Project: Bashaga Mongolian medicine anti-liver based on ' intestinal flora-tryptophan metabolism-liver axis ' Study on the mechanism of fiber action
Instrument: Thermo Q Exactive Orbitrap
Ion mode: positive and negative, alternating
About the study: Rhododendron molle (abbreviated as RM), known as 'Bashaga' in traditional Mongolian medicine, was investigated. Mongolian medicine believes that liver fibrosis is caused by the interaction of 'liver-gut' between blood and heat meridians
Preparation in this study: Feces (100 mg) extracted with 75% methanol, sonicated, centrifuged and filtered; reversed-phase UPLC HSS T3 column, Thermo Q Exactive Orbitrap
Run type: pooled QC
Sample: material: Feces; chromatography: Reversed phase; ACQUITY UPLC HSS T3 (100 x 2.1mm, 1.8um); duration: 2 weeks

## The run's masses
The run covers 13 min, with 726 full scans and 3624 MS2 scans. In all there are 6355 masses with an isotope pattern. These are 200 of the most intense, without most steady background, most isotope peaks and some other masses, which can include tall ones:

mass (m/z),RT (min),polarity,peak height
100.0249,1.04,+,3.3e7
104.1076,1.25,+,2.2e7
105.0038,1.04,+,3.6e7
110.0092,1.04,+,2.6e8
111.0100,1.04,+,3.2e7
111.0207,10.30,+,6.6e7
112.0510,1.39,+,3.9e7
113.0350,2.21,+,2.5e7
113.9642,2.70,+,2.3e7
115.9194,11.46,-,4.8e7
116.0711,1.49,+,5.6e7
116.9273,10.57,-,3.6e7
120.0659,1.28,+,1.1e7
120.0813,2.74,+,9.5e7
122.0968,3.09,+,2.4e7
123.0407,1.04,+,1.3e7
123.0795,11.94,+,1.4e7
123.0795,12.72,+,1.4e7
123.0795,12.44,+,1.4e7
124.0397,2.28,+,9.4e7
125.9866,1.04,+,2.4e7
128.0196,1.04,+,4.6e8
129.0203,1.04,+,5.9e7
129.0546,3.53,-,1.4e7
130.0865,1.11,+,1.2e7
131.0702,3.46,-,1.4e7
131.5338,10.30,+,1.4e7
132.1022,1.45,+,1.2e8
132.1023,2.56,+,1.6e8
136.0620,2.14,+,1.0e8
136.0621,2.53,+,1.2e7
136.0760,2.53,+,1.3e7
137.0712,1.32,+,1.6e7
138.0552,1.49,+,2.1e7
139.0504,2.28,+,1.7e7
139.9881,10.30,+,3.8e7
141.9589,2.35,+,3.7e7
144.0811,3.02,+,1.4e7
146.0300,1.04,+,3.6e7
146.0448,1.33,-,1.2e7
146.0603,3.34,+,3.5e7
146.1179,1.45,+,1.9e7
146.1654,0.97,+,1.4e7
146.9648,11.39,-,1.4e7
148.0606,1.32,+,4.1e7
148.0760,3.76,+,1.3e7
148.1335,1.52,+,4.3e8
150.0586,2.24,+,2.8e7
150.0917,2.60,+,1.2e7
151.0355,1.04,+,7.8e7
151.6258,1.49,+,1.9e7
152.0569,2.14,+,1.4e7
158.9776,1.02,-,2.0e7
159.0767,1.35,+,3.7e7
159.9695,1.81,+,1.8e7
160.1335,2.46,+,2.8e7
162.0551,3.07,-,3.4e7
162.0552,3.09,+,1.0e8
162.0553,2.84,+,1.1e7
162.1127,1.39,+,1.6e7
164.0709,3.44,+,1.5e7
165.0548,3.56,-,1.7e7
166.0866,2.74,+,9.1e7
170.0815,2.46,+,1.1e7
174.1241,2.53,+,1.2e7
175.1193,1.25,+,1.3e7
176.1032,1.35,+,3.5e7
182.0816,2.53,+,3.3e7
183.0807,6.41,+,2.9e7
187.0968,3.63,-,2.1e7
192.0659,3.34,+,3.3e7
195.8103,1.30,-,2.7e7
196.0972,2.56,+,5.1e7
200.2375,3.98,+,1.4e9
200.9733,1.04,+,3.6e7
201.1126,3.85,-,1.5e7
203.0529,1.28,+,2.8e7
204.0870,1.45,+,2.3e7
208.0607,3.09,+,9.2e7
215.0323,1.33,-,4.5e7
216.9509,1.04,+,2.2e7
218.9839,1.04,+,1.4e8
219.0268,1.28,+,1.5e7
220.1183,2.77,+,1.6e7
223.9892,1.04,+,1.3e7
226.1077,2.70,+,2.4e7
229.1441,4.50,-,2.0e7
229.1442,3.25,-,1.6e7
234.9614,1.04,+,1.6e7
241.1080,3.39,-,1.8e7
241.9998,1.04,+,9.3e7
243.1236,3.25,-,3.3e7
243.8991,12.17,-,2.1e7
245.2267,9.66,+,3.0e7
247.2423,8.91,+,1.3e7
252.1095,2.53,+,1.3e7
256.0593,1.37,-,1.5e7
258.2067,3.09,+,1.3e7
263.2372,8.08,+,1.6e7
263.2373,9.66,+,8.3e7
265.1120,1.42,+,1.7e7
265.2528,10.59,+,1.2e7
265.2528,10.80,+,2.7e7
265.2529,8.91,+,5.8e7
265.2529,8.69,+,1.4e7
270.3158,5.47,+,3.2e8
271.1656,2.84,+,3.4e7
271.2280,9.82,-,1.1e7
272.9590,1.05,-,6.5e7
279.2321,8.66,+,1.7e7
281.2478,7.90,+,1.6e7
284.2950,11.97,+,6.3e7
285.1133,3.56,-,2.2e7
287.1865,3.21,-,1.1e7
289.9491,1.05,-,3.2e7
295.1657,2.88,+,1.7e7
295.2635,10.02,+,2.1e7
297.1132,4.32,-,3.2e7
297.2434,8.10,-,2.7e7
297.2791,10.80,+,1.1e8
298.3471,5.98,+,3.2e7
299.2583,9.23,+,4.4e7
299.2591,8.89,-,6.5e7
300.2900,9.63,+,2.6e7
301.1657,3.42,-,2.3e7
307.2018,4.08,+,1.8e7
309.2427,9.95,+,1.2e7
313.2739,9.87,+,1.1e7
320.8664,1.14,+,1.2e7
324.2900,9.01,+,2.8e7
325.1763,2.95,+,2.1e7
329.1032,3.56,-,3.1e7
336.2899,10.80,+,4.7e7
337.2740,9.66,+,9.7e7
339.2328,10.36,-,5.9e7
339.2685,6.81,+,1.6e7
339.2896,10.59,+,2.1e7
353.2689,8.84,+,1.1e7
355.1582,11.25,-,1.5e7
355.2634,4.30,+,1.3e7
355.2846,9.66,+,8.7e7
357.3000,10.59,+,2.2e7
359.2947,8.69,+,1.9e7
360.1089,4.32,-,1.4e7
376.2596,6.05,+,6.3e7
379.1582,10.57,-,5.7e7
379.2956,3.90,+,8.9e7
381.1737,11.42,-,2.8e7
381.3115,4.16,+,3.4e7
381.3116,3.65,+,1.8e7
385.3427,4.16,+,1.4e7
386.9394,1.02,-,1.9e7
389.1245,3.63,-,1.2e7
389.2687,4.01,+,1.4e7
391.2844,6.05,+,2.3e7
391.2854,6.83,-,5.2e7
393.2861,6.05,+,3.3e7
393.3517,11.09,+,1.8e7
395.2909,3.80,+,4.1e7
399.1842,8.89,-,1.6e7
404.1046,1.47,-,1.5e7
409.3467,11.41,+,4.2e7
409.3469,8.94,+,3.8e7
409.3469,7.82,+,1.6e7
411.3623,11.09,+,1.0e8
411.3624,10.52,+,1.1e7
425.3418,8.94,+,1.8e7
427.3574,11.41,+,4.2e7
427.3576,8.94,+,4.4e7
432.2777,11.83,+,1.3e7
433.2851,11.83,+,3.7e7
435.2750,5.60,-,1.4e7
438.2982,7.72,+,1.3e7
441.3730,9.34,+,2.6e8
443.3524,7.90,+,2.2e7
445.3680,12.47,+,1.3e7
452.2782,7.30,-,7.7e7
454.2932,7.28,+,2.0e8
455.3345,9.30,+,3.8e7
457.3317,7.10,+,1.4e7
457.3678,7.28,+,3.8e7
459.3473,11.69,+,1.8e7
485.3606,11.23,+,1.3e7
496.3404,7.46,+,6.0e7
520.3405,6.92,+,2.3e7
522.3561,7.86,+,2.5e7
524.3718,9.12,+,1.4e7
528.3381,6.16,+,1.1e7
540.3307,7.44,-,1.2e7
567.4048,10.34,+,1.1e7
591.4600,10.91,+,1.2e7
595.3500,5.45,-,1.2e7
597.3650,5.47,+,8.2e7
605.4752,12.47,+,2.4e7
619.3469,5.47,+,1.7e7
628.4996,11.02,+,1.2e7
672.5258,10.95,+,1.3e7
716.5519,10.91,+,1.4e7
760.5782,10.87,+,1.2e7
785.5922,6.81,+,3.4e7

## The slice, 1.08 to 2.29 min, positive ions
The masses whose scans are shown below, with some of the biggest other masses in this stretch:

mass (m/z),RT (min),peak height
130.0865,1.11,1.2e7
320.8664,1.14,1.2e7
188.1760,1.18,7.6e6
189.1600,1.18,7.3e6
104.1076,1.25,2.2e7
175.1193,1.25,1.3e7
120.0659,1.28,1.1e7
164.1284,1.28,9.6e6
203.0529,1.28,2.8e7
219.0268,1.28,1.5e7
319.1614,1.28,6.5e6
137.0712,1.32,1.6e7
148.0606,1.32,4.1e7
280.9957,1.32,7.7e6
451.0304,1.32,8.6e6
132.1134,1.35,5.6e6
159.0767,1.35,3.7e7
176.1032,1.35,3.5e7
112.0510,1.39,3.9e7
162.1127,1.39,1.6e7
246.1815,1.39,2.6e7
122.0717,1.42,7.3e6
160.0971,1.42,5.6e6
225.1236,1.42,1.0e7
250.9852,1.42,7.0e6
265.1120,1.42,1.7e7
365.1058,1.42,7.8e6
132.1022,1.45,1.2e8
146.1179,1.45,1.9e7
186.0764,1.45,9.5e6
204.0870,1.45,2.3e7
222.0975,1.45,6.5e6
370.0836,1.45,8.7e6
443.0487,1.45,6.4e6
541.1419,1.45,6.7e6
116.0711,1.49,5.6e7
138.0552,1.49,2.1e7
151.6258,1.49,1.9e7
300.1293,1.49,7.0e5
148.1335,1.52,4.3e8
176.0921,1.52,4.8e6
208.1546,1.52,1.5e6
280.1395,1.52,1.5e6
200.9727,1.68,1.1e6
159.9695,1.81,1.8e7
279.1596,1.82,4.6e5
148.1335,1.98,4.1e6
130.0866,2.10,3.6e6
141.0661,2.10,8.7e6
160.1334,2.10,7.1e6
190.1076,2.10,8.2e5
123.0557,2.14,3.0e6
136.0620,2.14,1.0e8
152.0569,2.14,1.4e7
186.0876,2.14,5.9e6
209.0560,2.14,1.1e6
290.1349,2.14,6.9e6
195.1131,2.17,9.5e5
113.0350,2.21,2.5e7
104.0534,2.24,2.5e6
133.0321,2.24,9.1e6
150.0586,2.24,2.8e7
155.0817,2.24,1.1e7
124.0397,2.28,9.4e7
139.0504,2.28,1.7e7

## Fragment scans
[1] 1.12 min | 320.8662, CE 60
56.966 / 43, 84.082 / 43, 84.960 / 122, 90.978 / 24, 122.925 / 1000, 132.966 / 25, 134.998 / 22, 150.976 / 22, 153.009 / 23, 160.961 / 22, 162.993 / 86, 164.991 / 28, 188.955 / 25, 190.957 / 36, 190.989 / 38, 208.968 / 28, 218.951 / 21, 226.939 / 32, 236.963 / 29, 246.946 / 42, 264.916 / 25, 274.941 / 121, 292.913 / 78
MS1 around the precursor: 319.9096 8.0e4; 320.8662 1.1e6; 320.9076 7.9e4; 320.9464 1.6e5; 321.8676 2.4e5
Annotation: Likely inorganic or metal-containing ion. Confidence 0.65.

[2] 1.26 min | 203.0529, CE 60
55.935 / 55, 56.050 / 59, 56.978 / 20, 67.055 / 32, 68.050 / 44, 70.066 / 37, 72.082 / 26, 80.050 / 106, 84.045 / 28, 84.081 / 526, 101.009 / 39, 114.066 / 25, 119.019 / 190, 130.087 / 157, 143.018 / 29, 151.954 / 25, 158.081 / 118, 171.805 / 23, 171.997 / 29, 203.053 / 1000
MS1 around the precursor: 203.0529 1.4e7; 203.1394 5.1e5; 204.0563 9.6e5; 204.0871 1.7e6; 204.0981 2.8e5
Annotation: By mass alone: 84.045 C4H6NO+, 80.050 C5H6N+, 68.050 C4H6N+.

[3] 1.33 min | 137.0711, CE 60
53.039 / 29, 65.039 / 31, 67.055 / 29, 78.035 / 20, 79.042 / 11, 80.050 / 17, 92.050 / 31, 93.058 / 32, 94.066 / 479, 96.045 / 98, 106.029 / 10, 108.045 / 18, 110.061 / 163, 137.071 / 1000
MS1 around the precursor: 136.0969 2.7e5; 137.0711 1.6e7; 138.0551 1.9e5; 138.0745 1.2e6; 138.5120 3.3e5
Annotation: Level 2: 1-Methylnicotinamide | C7H9N2O | [M]+ | C[n+]1cccc(C(N)=O)c1. Class: Pyridines and derivatives.
Assigned peaks:
  53.039 = C4H5+
  65.039 = C5H5+
  67.055 = C5H7+
  78.035 = C5H4N+
  80.050 = C5H6N+
  92.050 = C6H6N+
  94.066 = C6H8N+
  96.045 = C5H6NO+
  106.029 = C6H4NO+
  108.045 = C6H6NO+
  110.061 = C6H8NO+
  137.071 = precursor

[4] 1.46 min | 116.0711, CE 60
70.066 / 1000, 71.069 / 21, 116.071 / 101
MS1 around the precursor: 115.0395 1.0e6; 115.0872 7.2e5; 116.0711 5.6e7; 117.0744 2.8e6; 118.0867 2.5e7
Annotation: C5H9NO2, seen as [M+H]+; assigned to Proline, O=C(O)C1CCCN1. Confidence 0.92. Likely class: Carboxylic acids and derivatives.
Structure candidates for C5H9NO2 [M+H]+, most likely first:
  Proline, O=C(O)C1CCCN1 (0.92)
  not listed (0.08)
Assigned peaks:
  70.066 = C4H8N+ pyrrolinium (proline/pyrrolidine immonium)
  116.071 = precursor

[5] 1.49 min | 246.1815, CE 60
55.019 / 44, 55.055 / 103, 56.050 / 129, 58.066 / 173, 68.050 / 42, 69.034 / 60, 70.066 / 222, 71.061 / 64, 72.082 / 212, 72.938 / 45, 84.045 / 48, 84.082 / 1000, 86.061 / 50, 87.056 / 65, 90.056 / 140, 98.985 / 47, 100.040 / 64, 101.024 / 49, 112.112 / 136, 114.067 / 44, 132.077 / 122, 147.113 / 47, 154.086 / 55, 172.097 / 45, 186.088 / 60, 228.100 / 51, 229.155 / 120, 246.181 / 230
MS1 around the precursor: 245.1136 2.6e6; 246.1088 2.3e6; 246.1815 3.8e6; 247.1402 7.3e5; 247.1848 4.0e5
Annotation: Tentatively N8-succinylspermidine, NCCCNCCCCNC(=O)CCC(=O)O (C11H23N3O3, [M+H]+). Confidence 0.56.
Structure candidates for C11H23N3O3 [M+H]+, most likely first:
  N8-succinylspermidine, NCCCNCCCCNC(=O)CCC(=O)O (0.56)
  not listed (0.44)
Assigned peaks:
  55.019 = C3H3O+
  55.055 = C4H7+
  56.050 = C3H6N+
  58.066 = C3H8N+
  68.050 = C4H6N+
  69.034 = C4H5O+
  70.066 = C4H8N+
  71.061 = C3H7N2+
  72.082 = C4H10N+
  84.045 = C4H6NO+
  84.082 = C5H10N+
  86.061 = C4H8NO+
  87.056 = C3H7N2O+
  90.056 = C3H8NO2+
  100.040 = C4H6NO2+
  101.024 = C4H5O3+
  112.112 = C7H14N+
  114.067 = C4H8N3O+
  132.077 = C4H10N3O2+
  147.113 = C6H15N2O2+
  154.086 = C8H12NO2+
  172.097 = C8H14NO3+
  229.155 = C11H21N2O3+
  246.181 = precursor

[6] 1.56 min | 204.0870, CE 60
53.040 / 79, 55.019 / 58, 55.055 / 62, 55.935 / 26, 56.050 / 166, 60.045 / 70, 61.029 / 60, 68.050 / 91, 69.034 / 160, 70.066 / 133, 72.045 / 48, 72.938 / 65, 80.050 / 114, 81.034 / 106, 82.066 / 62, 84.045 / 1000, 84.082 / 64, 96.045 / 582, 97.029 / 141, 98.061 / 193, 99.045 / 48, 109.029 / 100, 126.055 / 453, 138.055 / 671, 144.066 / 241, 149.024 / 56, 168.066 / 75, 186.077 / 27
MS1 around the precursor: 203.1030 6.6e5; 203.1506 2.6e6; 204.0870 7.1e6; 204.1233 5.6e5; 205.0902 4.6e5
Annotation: C8H15NO6, seen as [M+H-H2O]+. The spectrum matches N-acetylglucosamine, CC(=O)NC1C(O)OC(CO)C(O)C1O (MSI level 2). Ambiguous: N-Acetyl-D-Mannosamine (CC(=O)NC(C=O)C(O)C(O)C(O)CO) fits too. (Organic oxygen compounds > Organooxygen compounds).
Assigned peaks:
  53.040 = C4H5+
  55.019 = C3H3O+
  55.055 = C4H7+
  56.050 = C3H6N+
  60.045 = C2H6NO+
  61.029 = C2H5O2+
  68.050 = C4H6N+
  69.034 = C4H5O+
  70.066 = C4H8N+
  72.045 = C3H6NO+
  80.050 = C5H6N+
  81.034 = C5H5O+
  82.066 = C5H8N+
  84.045 = C4H6NO+
  96.045 = C5H6NO+
  97.029 = C5H5O2+
  98.061 = C5H8NO+
  99.045 = C5H7O2+
  109.029 = C6H5O2+
  126.055 = C6H8NO2+
  138.055 = C7H8NO2+
  144.066 = C6H10NO3+
  168.066 = C8H10NO3+
  186.077 = C8H12NO4+

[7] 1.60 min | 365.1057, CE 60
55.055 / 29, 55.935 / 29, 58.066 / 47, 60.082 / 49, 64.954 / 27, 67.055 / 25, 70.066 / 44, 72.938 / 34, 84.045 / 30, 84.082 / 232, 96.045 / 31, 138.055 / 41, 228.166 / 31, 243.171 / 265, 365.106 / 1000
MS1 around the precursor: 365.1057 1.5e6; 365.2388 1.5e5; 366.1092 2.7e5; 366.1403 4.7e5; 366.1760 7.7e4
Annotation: By mass alone: 138.055 C7H8NO2+, 96.045 C5H6NO+, 84.082 C5H10N+, 84.045 C4H6NO+, 70.066 C4H8N+.

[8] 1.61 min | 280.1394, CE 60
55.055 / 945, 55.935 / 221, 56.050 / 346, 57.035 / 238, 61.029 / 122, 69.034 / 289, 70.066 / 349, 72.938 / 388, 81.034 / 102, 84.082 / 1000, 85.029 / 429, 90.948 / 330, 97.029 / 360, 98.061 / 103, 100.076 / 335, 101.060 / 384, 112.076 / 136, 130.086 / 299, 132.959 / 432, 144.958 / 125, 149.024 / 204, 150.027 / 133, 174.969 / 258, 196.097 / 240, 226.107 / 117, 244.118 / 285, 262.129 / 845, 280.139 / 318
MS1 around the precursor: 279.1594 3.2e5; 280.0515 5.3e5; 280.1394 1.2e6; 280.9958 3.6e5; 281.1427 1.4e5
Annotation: Ion C11H22NO7+, likely [M+H]+ of C11H21NO7; structure open. Confidence 0.97.
Structure candidates for C11H21NO7 [M+H]+, most likely first:
  O=C(O)CCCCNCC(=O)C(O)C(O)C(O)CO (0.18)
  O=C(O)CCCCNCC1(O)OC(CO)C(O)C1O (in silico) (0.11)
  not listed (0.71)
Assigned peaks:
  55.055 = C4H7+
  56.050 = C3H6N+
  57.035 = C3H5O+
  61.029 = C2H5O2+
  69.034 = C4H5O+
  70.066 = C4H8N+
  81.034 = C5H5O+
  84.082 = C5H10N+
  85.029 = C4H5O2+
  97.029 = C5H5O2+
  98.061 = C5H8NO+
  100.076 = C5H10NO+
  101.060 = C5H9O2+
  112.076 = C6H10NO+
  130.086 = C6H12NO2+
  149.024 = C8H5O3+
  196.097 = C10H14NO3+
  280.139 = precursor

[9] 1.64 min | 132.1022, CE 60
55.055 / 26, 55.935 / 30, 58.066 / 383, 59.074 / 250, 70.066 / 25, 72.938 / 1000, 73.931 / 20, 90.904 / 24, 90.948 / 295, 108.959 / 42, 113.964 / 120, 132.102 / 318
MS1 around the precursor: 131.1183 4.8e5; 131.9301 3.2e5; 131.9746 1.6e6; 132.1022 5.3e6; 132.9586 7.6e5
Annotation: Ion C6H14NO2+, likely [M+H]+ of C6H13NO2; structure open. Much of the strong signal is not assigned to this ion.

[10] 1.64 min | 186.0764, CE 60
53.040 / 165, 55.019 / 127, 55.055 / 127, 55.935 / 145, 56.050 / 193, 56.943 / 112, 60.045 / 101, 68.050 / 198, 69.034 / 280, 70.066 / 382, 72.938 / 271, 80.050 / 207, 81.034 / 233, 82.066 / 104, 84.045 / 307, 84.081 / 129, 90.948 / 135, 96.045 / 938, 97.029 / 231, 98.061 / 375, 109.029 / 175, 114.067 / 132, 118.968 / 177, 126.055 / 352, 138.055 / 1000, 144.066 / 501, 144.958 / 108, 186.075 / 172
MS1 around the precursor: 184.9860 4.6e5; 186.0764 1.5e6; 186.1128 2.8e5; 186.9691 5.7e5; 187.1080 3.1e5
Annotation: Appears at about the same time as scan 6, and the two masses fit one molecule, C8H15NO6, as [M+H-H2O]+ there and [M+H-2H2O]+ here. The ion is then C8H12NO4+.
Structure candidates, most likely first:
  N-acetylglucosamine, CC(=O)NC1C(O)OC(CO)C(O)C1O as [M+H-2H2O]+ (0.27)
  CC(=O)NC1C2OCC(O2)C(O)C1O as [M+H-H2O]+ (0.17)
  N-Acetyl-D-Mannosamine, CC(=O)NC(C=O)C(O)C(O)C(O)CO as [M+H-2H2O]+ (0.13)
  CC(=O)NC1=CC(O)C(CO)OC1O as [M+H-H2O]+ (0.04)
  not listed (0.39)
Assigned peaks:
  53.040 = C4H5+
  55.019 = C3H3O+
  55.055 = C4H7+
  56.050 = C3H6N+
  60.045 = C2H6NO+
  68.050 = C4H6N+
  69.034 = C4H5O+
  70.066 = C4H8N+
  80.050 = C5H6N+
  81.034 = C5H5O+
  82.066 = C5H8N+
  84.045 = C4H6NO+
  84.081 = C5H10N+
  96.045 = C5H6NO+
  97.029 = C5H5O2+
  98.061 = C5H8NO+
  109.029 = C6H5O2+
  126.055 = C6H8NO2+
  138.055 = C7H8NO2+
  144.066 = C6H10NO3+
  186.075 = precursor

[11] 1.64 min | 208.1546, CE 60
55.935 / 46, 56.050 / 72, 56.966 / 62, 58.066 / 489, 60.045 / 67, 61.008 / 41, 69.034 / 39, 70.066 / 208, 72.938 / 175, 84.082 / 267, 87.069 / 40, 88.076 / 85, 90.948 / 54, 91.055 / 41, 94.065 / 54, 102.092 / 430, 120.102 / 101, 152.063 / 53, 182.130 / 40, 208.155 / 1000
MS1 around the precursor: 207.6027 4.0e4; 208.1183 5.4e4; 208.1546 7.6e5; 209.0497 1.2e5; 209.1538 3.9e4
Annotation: Ion formula C9H22NO4+; adduct and structure open. Confidence 0.92.
Assigned peaks:
  56.050 = C3H6N+
  58.066 = C3H8N+
  60.045 = C2H6NO+
  69.034 = C4H5O+
  70.066 = C4H8N+
  84.082 = C5H10N+
  88.076 = C4H10NO+
  91.055 = C7H7+
  94.065 = C6H8N+
  102.092 = C5H12NO+
  120.102 = C5H14NO2+
  208.155 = precursor

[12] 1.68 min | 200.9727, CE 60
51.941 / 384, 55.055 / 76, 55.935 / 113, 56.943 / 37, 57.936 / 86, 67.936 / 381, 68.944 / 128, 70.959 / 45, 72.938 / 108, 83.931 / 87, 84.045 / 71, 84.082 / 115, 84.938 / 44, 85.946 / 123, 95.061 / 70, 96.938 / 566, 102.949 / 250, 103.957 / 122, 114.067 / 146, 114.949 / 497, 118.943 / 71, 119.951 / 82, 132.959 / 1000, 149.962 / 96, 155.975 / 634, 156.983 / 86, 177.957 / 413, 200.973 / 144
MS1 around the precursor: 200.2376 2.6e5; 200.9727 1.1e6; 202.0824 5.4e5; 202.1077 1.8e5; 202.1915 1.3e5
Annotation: Likely inorganic or metal-containing ion. Confidence 0.80.

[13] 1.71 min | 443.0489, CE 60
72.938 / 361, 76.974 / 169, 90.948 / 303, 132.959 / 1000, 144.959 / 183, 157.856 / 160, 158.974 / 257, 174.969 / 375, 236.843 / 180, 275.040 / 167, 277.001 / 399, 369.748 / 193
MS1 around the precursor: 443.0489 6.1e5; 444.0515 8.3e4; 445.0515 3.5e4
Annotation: Likely inorganic or metal-containing ion. Confidence 0.65.

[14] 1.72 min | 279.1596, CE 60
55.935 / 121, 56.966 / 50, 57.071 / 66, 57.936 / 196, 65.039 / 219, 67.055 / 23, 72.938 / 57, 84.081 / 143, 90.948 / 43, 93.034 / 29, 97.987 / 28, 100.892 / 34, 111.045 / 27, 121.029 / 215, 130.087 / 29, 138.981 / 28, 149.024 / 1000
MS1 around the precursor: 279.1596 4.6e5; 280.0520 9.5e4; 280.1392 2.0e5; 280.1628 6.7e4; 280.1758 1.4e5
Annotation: By mass alone: 84.081 C5H10N+, 65.039 C5H5+.

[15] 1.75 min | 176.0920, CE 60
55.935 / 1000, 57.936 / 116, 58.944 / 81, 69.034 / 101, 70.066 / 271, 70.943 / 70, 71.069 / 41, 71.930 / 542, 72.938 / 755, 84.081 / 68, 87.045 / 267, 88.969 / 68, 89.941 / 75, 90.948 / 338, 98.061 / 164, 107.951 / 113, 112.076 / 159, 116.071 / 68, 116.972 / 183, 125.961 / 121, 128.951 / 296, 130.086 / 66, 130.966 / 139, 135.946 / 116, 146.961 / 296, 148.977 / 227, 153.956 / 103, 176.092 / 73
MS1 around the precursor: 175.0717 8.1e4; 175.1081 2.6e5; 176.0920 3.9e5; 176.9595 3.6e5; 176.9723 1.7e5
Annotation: Ion C7H14NO4+, likely [M+H]+ of C7H13NO4; structure open. Much of the strong signal is not assigned to this ion.

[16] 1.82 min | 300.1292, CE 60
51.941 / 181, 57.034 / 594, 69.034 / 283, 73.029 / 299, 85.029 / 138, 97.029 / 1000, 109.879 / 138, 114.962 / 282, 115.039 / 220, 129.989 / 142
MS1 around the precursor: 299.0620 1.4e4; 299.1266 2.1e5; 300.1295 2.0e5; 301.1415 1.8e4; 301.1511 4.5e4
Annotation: Ion C10H22NO9+, likely [M+NH4]+ of C10H18O9; structure open. Confidence 0.97.
Structure candidates for C10H18O9 [M+NH4]+, most likely first:
  OCC1OC(OC2OCC(O)C(O)C2O)C(O)C1O (0.05)
  Arabinopyranobiose, OC1COC(OC2C(O)COC(O)C2O)C(O)C1O (0.05)
  2-O-b-Xylopyranosyl-arabinose, OC1COC(OC2C(O)OCC(O)C2O)C(O)C1O (0.03)
  5-O-Xylopyranosyl-arabinose, OC1COC(OCC2OC(O)C(O)C2O)C(O)C1O (0.03)
  not listed (0.84)
Assigned peaks:
  57.034 = C3H5O+
  69.034 = C4H5O+
  73.029 = C3H5O2+
  85.029 = C4H5O2+
  97.029 = C5H5O2+
  115.039 = C5H7O3+

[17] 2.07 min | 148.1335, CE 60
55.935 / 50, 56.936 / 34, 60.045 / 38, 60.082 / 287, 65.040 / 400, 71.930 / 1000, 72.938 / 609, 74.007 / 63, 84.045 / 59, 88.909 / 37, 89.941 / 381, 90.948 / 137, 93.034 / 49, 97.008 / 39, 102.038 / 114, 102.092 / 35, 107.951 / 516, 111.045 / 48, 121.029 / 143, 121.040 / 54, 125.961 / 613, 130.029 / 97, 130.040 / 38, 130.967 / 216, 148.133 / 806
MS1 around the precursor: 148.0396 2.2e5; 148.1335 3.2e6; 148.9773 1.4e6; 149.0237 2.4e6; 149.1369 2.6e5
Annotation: Ion formula C7H18NO2+; adduct and structure open. A better scan would help confirm this. Much of the strong signal is not assigned to this ion.

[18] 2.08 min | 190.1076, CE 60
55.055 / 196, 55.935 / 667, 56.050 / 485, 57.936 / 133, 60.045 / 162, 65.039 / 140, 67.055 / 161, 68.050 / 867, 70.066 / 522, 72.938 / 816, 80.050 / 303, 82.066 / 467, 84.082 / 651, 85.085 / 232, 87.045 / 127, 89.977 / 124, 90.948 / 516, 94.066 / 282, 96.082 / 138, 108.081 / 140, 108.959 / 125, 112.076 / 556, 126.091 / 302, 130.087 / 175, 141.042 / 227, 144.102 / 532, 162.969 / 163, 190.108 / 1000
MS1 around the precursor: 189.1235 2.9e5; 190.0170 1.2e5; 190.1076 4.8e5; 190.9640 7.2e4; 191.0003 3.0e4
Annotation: Ion formula C8H16NO4+; adduct and structure open. Confidence 1.00.
Assigned peaks:
  55.055 = C4H7+
  56.050 = C3H6N+
  60.045 = C2H6NO+
  65.039 = C5H5+
  67.055 = C5H7+
  68.050 = C4H6N+
  70.066 = C4H8N+
  80.050 = C5H6N+
  82.066 = C5H8N+
  84.082 = C5H10N+
  87.045 = C4H7O2+
  94.066 = C6H8N+
  96.082 = C6H10N+
  108.081 = C7H10N+
  112.076 = C6H10NO+
  126.091 = C7H12NO+
  130.087 = C6H12NO2+
  144.102 = C7H14NO2+
  190.108 = precursor

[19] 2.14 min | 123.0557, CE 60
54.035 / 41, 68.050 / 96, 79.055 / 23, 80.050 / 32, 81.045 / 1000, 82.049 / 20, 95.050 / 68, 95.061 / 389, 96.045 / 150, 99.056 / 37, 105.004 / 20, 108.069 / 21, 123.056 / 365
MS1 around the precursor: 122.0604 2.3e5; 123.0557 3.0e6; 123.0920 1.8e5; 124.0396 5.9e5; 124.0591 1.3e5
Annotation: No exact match. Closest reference: Pyrazinamide, NC(=O)c1cnccn1 ([M+H]+ 124.0505), shifted by -0.9952 (+CH -N). So [M+H]+ of C6H6N2O. The scaffold is a hypothesis.
Assigned peaks:
  54.035 = C3H4N+
  68.050 = C4H6N+
  80.050 = C5H6N+
  81.045 = C4H5N2+
  95.061 = C5H7N2+
  96.045 = C5H6NO+
  123.056 = precursor

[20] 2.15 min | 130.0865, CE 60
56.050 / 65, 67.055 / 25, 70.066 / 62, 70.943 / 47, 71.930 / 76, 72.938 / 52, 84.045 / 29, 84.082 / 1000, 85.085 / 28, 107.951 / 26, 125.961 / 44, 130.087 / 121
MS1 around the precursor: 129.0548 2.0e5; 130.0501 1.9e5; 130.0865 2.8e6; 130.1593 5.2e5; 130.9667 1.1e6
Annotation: Ion C6H12NO2+, likely [M+H]+ of C6H11NO2; structure open. Confidence 0.96. Likely class: Carboxylic acids and derivatives.
Structure candidates for C6H11NO2 [M+H]+, most likely first:
  Pipecolic acid, O=C(O)C1CCCCN1 (0.48)
  N-Methyl-L-proline, CN1CCCC1C(=O)O (0.04)
  not listed (0.48)
Assigned peaks:
  56.050 = C3H6N+
  70.066 = C4H8N+
  84.082 = C5H10N+
  130.087 = precursor

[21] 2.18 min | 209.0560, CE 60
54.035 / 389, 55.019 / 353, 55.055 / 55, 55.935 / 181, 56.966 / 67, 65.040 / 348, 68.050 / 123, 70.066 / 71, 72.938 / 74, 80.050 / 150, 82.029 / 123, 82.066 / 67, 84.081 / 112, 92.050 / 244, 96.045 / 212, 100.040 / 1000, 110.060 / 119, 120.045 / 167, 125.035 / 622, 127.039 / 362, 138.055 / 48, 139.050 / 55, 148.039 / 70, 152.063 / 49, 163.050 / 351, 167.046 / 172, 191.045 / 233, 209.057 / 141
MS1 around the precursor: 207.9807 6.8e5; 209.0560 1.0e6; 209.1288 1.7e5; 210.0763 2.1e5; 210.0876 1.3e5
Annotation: Ion formula C9H9N2O4+; adduct and structure open. Confidence 0.97.
Assigned peaks:
  54.035 = C3H4N+
  55.019 = C3H3O+
  65.040 = C5H5+
  68.050 = C4H6N+
  80.050 = C5H6N+
  82.029 = C4H4NO+
  92.050 = C6H6N+
  96.045 = C5H6NO+
  100.040 = C4H6NO2+
  110.060 = C6H8NO+
  120.045 = C7H6NO+
  125.035 = C5H5N2O2+
  127.039 = C6H7O3+
  138.055 = C7H8NO2+
  139.050 = C6H7N2O2+
  148.039 = C8H6NO2+
  163.050 = C8H7N2O2+
  167.046 = C7H7N2O3+
  191.045 = C9H7N2O3+
  209.057 = precursor

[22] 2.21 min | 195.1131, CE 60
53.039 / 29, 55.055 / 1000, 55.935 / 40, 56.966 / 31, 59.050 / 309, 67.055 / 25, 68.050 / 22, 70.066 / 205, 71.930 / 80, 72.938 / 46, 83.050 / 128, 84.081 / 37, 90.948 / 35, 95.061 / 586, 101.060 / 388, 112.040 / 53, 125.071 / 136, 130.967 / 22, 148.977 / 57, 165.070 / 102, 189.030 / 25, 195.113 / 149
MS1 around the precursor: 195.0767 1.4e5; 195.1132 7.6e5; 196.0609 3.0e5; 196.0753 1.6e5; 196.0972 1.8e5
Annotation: Ion formula C10H15N2O2+; adduct and structure open. Confidence 0.94.
Assigned peaks:
  55.055 = C4H7+
  59.050 = C3H7O+
  70.066 = C4H8N+
  83.050 = C5H7O+
  95.061 = C5H7N2+
  101.060 = C5H9O2+
  112.040 = C5H6NO2+
  125.071 = C6H9N2O+
  195.113 = precursor

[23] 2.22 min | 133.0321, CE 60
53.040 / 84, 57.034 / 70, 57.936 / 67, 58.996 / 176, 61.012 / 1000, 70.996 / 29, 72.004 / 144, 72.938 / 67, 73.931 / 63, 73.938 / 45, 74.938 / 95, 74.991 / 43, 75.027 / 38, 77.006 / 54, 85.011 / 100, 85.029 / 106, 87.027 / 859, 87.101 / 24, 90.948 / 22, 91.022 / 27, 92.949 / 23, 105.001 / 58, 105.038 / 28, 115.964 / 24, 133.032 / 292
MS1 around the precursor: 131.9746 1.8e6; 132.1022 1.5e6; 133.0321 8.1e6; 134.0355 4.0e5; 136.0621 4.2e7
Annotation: Ion C5H9O2S+, likely [M+H]+ of C5H8O2S; structure open. Confidence 0.91.
Structure candidates for C5H8O2S [M+H]+, most likely first:
  3-methylsulfanyloxolan-2-one, CSC1CCOC1=O (0.42)
  not listed (0.58)
Assigned peaks:
  53.040 = C4H5+
  57.034 = C3H5O+
  58.996 = C2H3S+
  61.012 = C2H5S+
  74.991 = C2H3OS+
  77.006 = C2H5OS+
  85.011 = C4H5S+
  85.029 = C4H5O2+
  87.027 = C4H7S+
  105.001 = C3H5O2S+
  133.032 = precursor

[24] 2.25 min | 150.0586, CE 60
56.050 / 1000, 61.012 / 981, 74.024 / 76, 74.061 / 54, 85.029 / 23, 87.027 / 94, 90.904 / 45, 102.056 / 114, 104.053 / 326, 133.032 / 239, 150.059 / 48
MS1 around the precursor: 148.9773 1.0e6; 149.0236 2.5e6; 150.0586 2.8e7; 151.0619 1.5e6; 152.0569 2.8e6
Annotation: C5H11NO2S, seen as [M+H]+; assigned to Methionine, CSCCC(N)C(=O)O. Confidence 0.92. Likely class: Carboxylic acids and derivatives.
Structure candidates for C5H11NO2S [M+H]+, most likely first:
  Methionine, CSCCC(N)C(=O)O (0.92)
  not listed (0.08)
Assigned peaks:
  56.050 = C3H6N+
  61.012 = C2H5S+
  74.024 = C2H4NO2+
  74.061 = C3H8NO+
  87.027 = C4H7S+
  102.056 = C4H8NO2+
  104.053 = C4H10NS+
  133.032 = C5H9O2S+
  150.059 = precursor

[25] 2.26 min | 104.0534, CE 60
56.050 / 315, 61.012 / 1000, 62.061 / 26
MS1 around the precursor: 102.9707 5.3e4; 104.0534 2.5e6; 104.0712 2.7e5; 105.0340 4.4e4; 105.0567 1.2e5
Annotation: Elutes with scan 24, which has this ion among its fragments, so it may be a piece formed before the scan. From this scan alone: Ion C4H10NS+, likely [M+H]+ of C4H9NS; structure open. Confidence 0.97.
Structure candidates for C4H9NS [M+H]+, most likely first:
  CSCCC=N (in silico) (0.15)
  1-(methylsulfanylmethyl)aziridine, CSCN1CC1 (0.08)
  N-(methylsulfanylmethyl)ethenamine, C=CNCSC (0.07)
  not listed (0.70)
Assigned peaks:
  56.050 = C3H6N+
  61.012 = C2H5S+

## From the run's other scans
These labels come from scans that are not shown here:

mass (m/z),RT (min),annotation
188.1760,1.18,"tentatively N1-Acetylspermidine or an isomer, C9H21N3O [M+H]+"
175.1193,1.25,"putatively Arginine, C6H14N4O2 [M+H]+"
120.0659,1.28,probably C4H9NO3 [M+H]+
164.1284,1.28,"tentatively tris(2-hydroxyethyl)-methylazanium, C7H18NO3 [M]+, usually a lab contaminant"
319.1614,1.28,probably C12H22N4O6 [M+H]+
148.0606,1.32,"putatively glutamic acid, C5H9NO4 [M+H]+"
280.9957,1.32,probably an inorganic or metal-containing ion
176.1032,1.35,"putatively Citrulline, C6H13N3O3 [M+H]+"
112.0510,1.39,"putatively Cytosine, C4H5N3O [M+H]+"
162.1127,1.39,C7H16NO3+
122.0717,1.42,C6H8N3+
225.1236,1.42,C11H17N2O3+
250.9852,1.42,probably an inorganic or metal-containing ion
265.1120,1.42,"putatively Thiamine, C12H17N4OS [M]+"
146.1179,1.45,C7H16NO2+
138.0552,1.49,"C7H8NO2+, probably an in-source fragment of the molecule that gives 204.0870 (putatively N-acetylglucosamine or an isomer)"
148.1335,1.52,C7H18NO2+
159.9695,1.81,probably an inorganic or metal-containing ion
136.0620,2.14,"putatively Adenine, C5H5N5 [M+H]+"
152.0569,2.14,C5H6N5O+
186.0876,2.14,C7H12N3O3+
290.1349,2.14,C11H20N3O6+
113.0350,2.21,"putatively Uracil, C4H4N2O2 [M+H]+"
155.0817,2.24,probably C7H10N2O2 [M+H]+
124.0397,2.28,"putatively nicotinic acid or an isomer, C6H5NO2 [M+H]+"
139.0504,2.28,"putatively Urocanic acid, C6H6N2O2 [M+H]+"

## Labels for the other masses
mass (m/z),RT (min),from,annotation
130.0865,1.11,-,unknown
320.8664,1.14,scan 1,probably an inorganic or metal-containing ion
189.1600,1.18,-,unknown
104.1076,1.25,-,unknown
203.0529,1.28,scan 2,unknown
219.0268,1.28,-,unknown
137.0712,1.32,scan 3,"putatively 1-Methylnicotinamide, C7H9N2O [M]+"
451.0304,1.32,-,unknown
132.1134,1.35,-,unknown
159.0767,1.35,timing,probably [M+H-NH3]+ of the molecule that gives 176.1032 (putatively Citrulline)
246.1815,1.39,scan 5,"tentatively N8-succinylspermidine, C11H23N3O3 [M+H]+"
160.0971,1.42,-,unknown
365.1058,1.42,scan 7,unknown
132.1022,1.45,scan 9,probably C6H13NO2 [M+H]+ (the spectrum may be mixed)
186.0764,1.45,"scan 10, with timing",probably [M+H-2H2O]+ of the molecule that gives 204.0870 (putatively N-acetylglucosamine or an isomer)
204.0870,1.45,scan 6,"putatively N-acetylglucosamine or an isomer, C8H15NO6 [M+H-H2O]+"
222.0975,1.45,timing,probably [M+H]+ of the molecule that gives 204.0870 (putatively N-acetylglucosamine or an isomer)
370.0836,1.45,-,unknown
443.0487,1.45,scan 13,probably an inorganic or metal-containing ion
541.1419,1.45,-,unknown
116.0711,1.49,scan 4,"Proline, C5H9NO2 [M+H]+"
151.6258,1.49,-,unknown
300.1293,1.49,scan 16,probably C10H18O9 [M+NH4]+
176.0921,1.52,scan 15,probably C7H13NO4 [M+H]+ (the spectrum may be mixed)
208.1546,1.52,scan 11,C9H22NO4+
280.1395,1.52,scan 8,probably C11H21NO7 [M+H]+
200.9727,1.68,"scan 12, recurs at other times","probably an inorganic or metal-containing ion (perhaps background, or a peak's tail)"
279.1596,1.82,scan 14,unknown
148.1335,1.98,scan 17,probably C7H18NO2+ (the spectrum may be mixed)
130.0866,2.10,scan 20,probably C6H11NO2 [M+H]+
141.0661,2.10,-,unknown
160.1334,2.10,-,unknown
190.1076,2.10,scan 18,C8H16NO4+
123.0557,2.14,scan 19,probably C6H6N2O [M+H]+
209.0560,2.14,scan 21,C9H9N2O4+
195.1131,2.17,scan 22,C10H15N2O2+
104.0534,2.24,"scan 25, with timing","C4H10NS+, probably an in-source fragment of the molecule that gives 150.0586 (Methionine)"
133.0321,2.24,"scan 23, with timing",probably [M+H-NH3]+ of the molecule that gives 150.0586 (Methionine)
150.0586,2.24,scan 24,"Methionine, C5H11NO2S [M+H]+"

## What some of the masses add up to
- At 1.35 min, 2 masses probably come from one molecule, putatively Citrulline (C6H13N3O3): 176.1032 [M+H]+ and 159.0767 [M+H-NH3]+.
- At 1.45 min, 4 masses probably come from one molecule, putatively N-acetylglucosamine or an isomer (C8H15NO6): 204.0870 [M+H-H2O]+, 222.0975 [M+H]+, 186.0764 [M+H-2H2O]+ and 138.0552 fragment.
- At 2.24 min, 3 masses probably come from one molecule, Methionine (C5H11NO2S): 150.0586 [M+H]+, 133.0321 [M+H-NH3]+ and 104.0534 fragment.